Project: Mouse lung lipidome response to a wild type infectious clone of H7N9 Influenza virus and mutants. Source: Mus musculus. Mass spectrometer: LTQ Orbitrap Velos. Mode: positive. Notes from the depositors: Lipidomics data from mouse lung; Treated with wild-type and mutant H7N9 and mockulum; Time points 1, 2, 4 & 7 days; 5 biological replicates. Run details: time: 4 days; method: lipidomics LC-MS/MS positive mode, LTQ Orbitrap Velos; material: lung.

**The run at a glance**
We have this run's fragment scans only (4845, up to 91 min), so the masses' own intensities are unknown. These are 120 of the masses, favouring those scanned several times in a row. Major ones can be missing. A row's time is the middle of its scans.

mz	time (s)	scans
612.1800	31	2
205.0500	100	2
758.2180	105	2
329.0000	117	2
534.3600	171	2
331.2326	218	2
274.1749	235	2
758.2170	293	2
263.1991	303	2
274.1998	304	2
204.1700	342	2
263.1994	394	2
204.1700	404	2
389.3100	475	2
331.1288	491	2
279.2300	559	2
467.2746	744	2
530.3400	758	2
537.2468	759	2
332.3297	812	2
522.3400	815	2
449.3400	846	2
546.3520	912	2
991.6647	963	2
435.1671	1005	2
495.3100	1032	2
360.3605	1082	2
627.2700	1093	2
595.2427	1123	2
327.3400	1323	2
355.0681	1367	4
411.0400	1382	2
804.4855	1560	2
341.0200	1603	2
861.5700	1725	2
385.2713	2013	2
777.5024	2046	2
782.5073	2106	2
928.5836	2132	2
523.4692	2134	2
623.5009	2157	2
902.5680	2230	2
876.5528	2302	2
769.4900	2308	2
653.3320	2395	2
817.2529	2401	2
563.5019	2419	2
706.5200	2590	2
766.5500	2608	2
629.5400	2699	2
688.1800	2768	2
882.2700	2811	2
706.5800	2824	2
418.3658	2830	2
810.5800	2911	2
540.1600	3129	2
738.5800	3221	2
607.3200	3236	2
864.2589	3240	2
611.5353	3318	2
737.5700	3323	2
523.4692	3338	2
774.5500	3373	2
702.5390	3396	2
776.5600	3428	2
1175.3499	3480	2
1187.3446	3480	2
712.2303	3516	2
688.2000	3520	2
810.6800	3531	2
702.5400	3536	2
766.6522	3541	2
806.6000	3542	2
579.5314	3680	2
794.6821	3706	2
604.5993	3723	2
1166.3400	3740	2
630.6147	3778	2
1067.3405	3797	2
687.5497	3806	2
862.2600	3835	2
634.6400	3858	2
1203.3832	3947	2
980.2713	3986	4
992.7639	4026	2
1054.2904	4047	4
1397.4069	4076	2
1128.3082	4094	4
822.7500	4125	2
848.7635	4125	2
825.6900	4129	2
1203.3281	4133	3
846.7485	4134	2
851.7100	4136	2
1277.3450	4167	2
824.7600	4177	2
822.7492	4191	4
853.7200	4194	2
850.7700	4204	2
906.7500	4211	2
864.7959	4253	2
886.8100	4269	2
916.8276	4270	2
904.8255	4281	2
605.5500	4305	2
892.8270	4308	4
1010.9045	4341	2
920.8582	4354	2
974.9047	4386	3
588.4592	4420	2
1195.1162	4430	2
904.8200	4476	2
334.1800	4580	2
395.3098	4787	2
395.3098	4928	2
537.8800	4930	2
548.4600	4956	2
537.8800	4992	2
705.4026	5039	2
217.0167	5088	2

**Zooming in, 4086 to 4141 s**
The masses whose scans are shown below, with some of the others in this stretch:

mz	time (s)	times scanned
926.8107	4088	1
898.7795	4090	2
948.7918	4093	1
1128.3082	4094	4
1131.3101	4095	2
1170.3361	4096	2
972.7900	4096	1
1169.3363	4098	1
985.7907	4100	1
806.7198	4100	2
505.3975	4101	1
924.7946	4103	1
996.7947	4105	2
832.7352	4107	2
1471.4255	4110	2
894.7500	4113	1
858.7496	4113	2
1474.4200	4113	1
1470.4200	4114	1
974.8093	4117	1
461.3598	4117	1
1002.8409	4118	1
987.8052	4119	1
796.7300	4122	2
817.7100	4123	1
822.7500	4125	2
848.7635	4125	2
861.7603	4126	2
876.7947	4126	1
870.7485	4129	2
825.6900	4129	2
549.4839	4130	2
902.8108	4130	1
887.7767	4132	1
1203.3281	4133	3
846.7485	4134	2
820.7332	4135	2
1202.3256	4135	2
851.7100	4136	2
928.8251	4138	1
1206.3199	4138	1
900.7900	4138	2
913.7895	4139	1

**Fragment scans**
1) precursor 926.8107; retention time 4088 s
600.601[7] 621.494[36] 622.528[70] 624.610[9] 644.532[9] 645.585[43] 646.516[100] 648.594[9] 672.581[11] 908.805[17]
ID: Best ion formula, uncertain: C59H108NO6+. Confidence 0.89.
Peak assignments: 621.494: C37H67NO6+•; 622.528: C42H70O3+•; 646.516: C40H70O6+•; 908.805: C59H106NO5+ (H2O lost)

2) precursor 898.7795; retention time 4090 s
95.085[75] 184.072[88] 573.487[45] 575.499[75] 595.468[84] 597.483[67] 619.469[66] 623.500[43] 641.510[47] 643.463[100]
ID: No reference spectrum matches. No formula scored well. Fragments with one fitting formula: 95.085 C7H11+.

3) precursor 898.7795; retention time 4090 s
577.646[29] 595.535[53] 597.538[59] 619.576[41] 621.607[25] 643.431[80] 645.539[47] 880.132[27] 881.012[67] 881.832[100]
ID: Best ion formula, uncertain: C57H104NO6+.

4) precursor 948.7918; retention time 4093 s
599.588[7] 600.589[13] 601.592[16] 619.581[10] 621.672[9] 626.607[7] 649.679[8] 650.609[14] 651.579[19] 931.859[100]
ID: Composition C59H107NNaO6+; not identified further. This ion alone may not settle the call. Much of the strong signal is not assigned to this ion.

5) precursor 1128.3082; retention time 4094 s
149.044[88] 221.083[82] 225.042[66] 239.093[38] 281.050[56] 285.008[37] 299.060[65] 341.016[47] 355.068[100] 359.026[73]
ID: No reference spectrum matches. No formula scored well. Fragments with one fitting formula: 149.044 C5H9O5+.

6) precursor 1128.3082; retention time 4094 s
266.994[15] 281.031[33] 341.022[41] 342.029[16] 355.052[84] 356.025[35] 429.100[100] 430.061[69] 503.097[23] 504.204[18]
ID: Reads as siloxane background ion. A better scan would help confirm this. Confidence 0.93.

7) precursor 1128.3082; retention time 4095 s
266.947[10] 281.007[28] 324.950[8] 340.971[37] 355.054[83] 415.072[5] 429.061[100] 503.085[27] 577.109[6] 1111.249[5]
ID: Reads as siloxane background ion. A better scan would help confirm this. Confidence 0.93.

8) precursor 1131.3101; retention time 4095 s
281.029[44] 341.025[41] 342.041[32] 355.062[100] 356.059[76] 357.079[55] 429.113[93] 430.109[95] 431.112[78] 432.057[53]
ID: Best ion formula, uncertain: C50H60NaO28+. Confidence 0.53.
Peak assignments: 281.029: C12H9O8+; 341.025: C15H10NaO8+; 342.041: C10H14O13+•; 355.062: C13H16NaO10+; 357.079: C13H18NaO10+; 429.113: C20H22NaO9+; 430.109: C18H22O12+•; 431.112: C25H19O7+

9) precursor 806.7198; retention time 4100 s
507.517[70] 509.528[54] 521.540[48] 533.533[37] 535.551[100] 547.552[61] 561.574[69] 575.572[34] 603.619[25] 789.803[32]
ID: Composition C50H96NO6+; not identified further. A better scan would help confirm this.

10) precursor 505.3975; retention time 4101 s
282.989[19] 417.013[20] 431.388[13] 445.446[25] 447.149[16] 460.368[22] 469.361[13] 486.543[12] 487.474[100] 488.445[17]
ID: Best ion formula, uncertain: C30H53N2O4+. A better scan would help confirm this. Much of the strong signal is not assigned to this ion.

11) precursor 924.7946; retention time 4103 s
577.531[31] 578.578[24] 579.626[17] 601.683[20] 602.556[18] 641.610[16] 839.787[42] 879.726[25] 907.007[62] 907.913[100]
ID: Best ion formula, uncertain: C59H106NO6+.

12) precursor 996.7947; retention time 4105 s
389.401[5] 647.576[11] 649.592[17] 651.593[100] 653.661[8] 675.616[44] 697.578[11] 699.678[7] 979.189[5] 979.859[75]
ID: Best ion formula, uncertain: C65H106NO6+. Confidence 0.80.
Peak assignments: 647.576: C45H75O2+; 649.592: C45H77O2+; 651.593: C44H77NO2+•; 697.578: C48H75NO2+•; 699.678: C51H87+

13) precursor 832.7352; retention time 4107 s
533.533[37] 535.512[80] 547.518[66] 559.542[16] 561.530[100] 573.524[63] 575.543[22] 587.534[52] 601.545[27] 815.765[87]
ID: Best ion formula, uncertain: C52H98NO6+.

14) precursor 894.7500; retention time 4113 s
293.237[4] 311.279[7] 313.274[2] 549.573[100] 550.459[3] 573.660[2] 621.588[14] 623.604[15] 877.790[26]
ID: Best ion formula, uncertain: C57H100NO6+.

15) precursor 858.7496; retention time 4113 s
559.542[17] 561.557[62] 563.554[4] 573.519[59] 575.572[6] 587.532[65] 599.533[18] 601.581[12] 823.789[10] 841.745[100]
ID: Best ion formula, uncertain: C54H100NO6+. Confidence 0.82.
Peak assignments: 559.542: C38H71O2+; 561.557: C38H73O2+; 575.572: C39H75O2+; 841.745: C54H99NO5+•

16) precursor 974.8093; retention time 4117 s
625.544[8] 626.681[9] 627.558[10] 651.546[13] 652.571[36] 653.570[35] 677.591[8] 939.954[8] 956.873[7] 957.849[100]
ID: Best ion formula, uncertain: C63H108NO6+. Much of the strong signal is not assigned to this ion.

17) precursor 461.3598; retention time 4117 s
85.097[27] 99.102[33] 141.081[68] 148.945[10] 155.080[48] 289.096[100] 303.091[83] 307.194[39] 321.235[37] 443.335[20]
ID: Composition C29H49O4+; not identified further. A better scan would help confirm this. Much of the strong signal is not assigned to this ion.

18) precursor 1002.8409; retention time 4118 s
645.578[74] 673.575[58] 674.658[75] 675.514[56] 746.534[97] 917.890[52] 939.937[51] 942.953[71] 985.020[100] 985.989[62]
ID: Best ion formula, uncertain: C65H112NO6+.

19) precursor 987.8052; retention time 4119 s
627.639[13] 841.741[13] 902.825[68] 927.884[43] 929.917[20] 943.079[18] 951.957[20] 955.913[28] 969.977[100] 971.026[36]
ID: Best ion formula, uncertain: C63H107N2O6+. This ion alone may not settle the call.

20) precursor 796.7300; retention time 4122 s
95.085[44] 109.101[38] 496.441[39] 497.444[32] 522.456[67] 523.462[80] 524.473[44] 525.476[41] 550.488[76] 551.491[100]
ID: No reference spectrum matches. No formula scored well. Fragments with one fitting formula: 109.101 C8H13+, 95.085 C7H11+.

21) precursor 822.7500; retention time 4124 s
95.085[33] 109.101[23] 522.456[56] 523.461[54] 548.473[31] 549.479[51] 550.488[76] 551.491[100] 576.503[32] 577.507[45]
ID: Composition C51H100NO6+; not identified further. A better scan would help confirm this.

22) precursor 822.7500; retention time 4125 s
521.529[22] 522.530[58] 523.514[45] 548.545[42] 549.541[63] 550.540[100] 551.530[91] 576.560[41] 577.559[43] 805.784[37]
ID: Best ion formula, uncertain: C51H100NO6+.

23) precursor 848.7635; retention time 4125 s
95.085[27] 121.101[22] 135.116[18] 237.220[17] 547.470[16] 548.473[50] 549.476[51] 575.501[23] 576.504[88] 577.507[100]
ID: Composition C53H102NO6+; not identified further.

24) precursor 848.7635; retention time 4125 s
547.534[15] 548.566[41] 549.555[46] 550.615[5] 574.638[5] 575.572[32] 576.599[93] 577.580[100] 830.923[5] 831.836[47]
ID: Best ion formula, uncertain: C53H102NO6+. A better scan would help confirm this.

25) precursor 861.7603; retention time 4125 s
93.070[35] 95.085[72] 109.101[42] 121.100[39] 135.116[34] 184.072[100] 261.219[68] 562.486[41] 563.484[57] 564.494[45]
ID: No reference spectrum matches. No formula scored well. Fragments with one fitting formula: 135.116 C10H15+, 121.100 C9H13+, 109.101 C8H13+, 95.085 C7H11+, 93.070 C7H9+.

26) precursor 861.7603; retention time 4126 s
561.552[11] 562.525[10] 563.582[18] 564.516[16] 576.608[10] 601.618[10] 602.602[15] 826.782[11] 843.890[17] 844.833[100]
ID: Best ion formula, uncertain: C53H101N2O6+. This ion alone may not settle the call.

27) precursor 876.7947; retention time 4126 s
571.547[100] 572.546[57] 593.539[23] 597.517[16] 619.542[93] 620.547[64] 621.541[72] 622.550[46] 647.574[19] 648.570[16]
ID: Best ion formula, uncertain: C55H106NO6+.

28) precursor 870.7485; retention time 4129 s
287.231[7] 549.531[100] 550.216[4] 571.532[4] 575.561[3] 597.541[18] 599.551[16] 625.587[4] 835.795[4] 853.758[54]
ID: Composition C53H101NNaO6+; not identified further. This ion alone may not settle the call.

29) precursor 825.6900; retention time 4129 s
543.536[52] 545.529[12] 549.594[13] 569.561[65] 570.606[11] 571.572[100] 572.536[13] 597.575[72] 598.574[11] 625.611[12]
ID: Composition C51H94NaO6+; not identified further. A better scan would help confirm this.

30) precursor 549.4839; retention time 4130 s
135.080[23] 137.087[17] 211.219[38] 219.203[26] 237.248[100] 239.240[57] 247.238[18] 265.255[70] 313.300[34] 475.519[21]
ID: Composition C35H65O4+; not identified further. A better scan would help confirm this.

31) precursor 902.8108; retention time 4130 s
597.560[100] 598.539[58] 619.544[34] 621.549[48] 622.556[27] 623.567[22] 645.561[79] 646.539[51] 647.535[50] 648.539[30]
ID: Composition C57H108NO6+; not identified further.

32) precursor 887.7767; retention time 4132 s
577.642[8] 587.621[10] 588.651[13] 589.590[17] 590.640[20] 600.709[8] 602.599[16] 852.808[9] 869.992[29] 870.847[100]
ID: Composition C55H103N2O6+; not identified further. This ion alone may not settle the call.

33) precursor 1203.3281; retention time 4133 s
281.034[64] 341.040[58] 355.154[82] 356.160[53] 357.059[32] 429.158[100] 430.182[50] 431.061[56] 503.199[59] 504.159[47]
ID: Reads as siloxane background ion. A better scan would help confirm this. Confidence 0.93.

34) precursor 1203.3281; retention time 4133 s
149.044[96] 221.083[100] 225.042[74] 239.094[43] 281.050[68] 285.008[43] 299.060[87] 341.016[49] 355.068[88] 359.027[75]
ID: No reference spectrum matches. No formula scored well. Fragments with one fitting formula: 149.044 C5H9O5+.

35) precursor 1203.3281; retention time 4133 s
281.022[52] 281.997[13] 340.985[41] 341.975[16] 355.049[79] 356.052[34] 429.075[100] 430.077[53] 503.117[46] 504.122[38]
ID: Reads as siloxane background ion. A better scan would help confirm this. Confidence 0.93.

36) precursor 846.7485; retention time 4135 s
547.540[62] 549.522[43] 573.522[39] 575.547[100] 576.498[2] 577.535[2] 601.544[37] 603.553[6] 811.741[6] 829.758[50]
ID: Best ion formula, uncertain: C53H100NO6+.

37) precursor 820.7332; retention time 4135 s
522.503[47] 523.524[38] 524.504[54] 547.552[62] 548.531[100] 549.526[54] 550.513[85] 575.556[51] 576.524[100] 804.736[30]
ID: Best ion formula, uncertain: C51H98NO6+.

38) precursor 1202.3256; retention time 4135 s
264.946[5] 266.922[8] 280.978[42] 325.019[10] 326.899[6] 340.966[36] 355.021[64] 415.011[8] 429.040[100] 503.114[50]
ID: Reads as siloxane background ion. A better scan would help confirm this. Confidence 0.93.

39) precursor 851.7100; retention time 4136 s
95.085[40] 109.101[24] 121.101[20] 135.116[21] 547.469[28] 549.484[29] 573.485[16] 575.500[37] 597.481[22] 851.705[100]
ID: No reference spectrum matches. No formula scored well. Fragments with one fitting formula: 135.116 C10H15+, 121.101 C9H13+, 109.101 C8H13+, 95.085 C7H11+.

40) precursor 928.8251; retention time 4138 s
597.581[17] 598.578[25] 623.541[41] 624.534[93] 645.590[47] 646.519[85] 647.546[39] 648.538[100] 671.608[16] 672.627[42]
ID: Best ion formula, uncertain: C59H110NO6+. A better scan would help confirm this.

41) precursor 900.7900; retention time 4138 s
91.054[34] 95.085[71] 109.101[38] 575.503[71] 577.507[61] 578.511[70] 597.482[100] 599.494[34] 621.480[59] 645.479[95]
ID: Best ion formula, uncertain: C57H104NO6+. What was isolated is the M+2 isotope of that ion. Confidence 0.79.

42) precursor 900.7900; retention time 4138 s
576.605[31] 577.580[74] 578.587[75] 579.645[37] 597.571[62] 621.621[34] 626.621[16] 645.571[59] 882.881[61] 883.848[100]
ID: Best ion formula, uncertain: C57H104NO6+. What was isolated is the M+2 isotope of that ion.

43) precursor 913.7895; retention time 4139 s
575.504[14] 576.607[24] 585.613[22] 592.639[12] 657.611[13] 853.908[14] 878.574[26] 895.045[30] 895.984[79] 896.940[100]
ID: Best ion formula, uncertain: C57H105N2O6+. This ion alone may not settle the call.

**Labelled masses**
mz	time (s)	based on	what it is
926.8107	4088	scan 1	tentatively C59H108NO6+
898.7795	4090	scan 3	tentatively C57H104NO6+
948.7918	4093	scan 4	probably C59H107NNaO6+ (the spectrum may be mixed)
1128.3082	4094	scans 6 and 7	probably a siloxane background ion
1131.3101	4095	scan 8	tentatively C50H60NaO28+
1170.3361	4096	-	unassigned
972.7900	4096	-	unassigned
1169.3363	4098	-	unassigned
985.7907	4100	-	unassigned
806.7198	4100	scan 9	probably C50H96NO6+
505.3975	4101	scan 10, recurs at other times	tentatively C30H53N2O4+ (the spectrum may be mixed) (perhaps background, or a peak's tail)
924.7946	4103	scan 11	tentatively C59H106NO6+
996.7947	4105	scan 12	tentatively C65H106NO6+
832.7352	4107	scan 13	tentatively C52H98NO6+
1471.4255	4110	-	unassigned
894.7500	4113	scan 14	tentatively C57H100NO6+
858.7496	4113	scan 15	tentatively C54H100NO6+
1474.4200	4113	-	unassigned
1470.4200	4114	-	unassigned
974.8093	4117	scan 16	tentatively C63H108NO6+ (the spectrum may be mixed)
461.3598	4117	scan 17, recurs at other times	probably C29H49O4+ (the spectrum may be mixed) (perhaps background, or a peak's tail)
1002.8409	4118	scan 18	tentatively C65H112NO6+
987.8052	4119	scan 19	tentatively C63H107N2O6+
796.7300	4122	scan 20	unassigned
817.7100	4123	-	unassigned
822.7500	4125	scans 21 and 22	probably C51H100NO6+
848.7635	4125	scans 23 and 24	probably C53H102NO6+
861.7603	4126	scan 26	tentatively C53H101N2O6+
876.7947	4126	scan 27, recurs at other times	tentatively C55H106NO6+ (perhaps background, or a peak's tail)
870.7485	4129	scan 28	probably C53H101NNaO6+
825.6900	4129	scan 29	probably C51H94NaO6+
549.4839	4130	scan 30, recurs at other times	probably C35H65O4+ (perhaps background, or a peak's tail)
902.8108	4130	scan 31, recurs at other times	probably C57H108NO6+ (perhaps background, or a peak's tail)
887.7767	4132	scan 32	probably C55H103N2O6+
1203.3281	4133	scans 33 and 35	probably a siloxane background ion
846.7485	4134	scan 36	tentatively C53H100NO6+
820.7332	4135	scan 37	tentatively C51H98NO6+
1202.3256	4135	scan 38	probably a siloxane background ion
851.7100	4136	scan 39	unassigned
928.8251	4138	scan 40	tentatively C59H110NO6+
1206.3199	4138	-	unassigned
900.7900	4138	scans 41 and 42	perhaps an isotope peak of C57H104NO6+
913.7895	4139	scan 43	tentatively C57H105N2O6+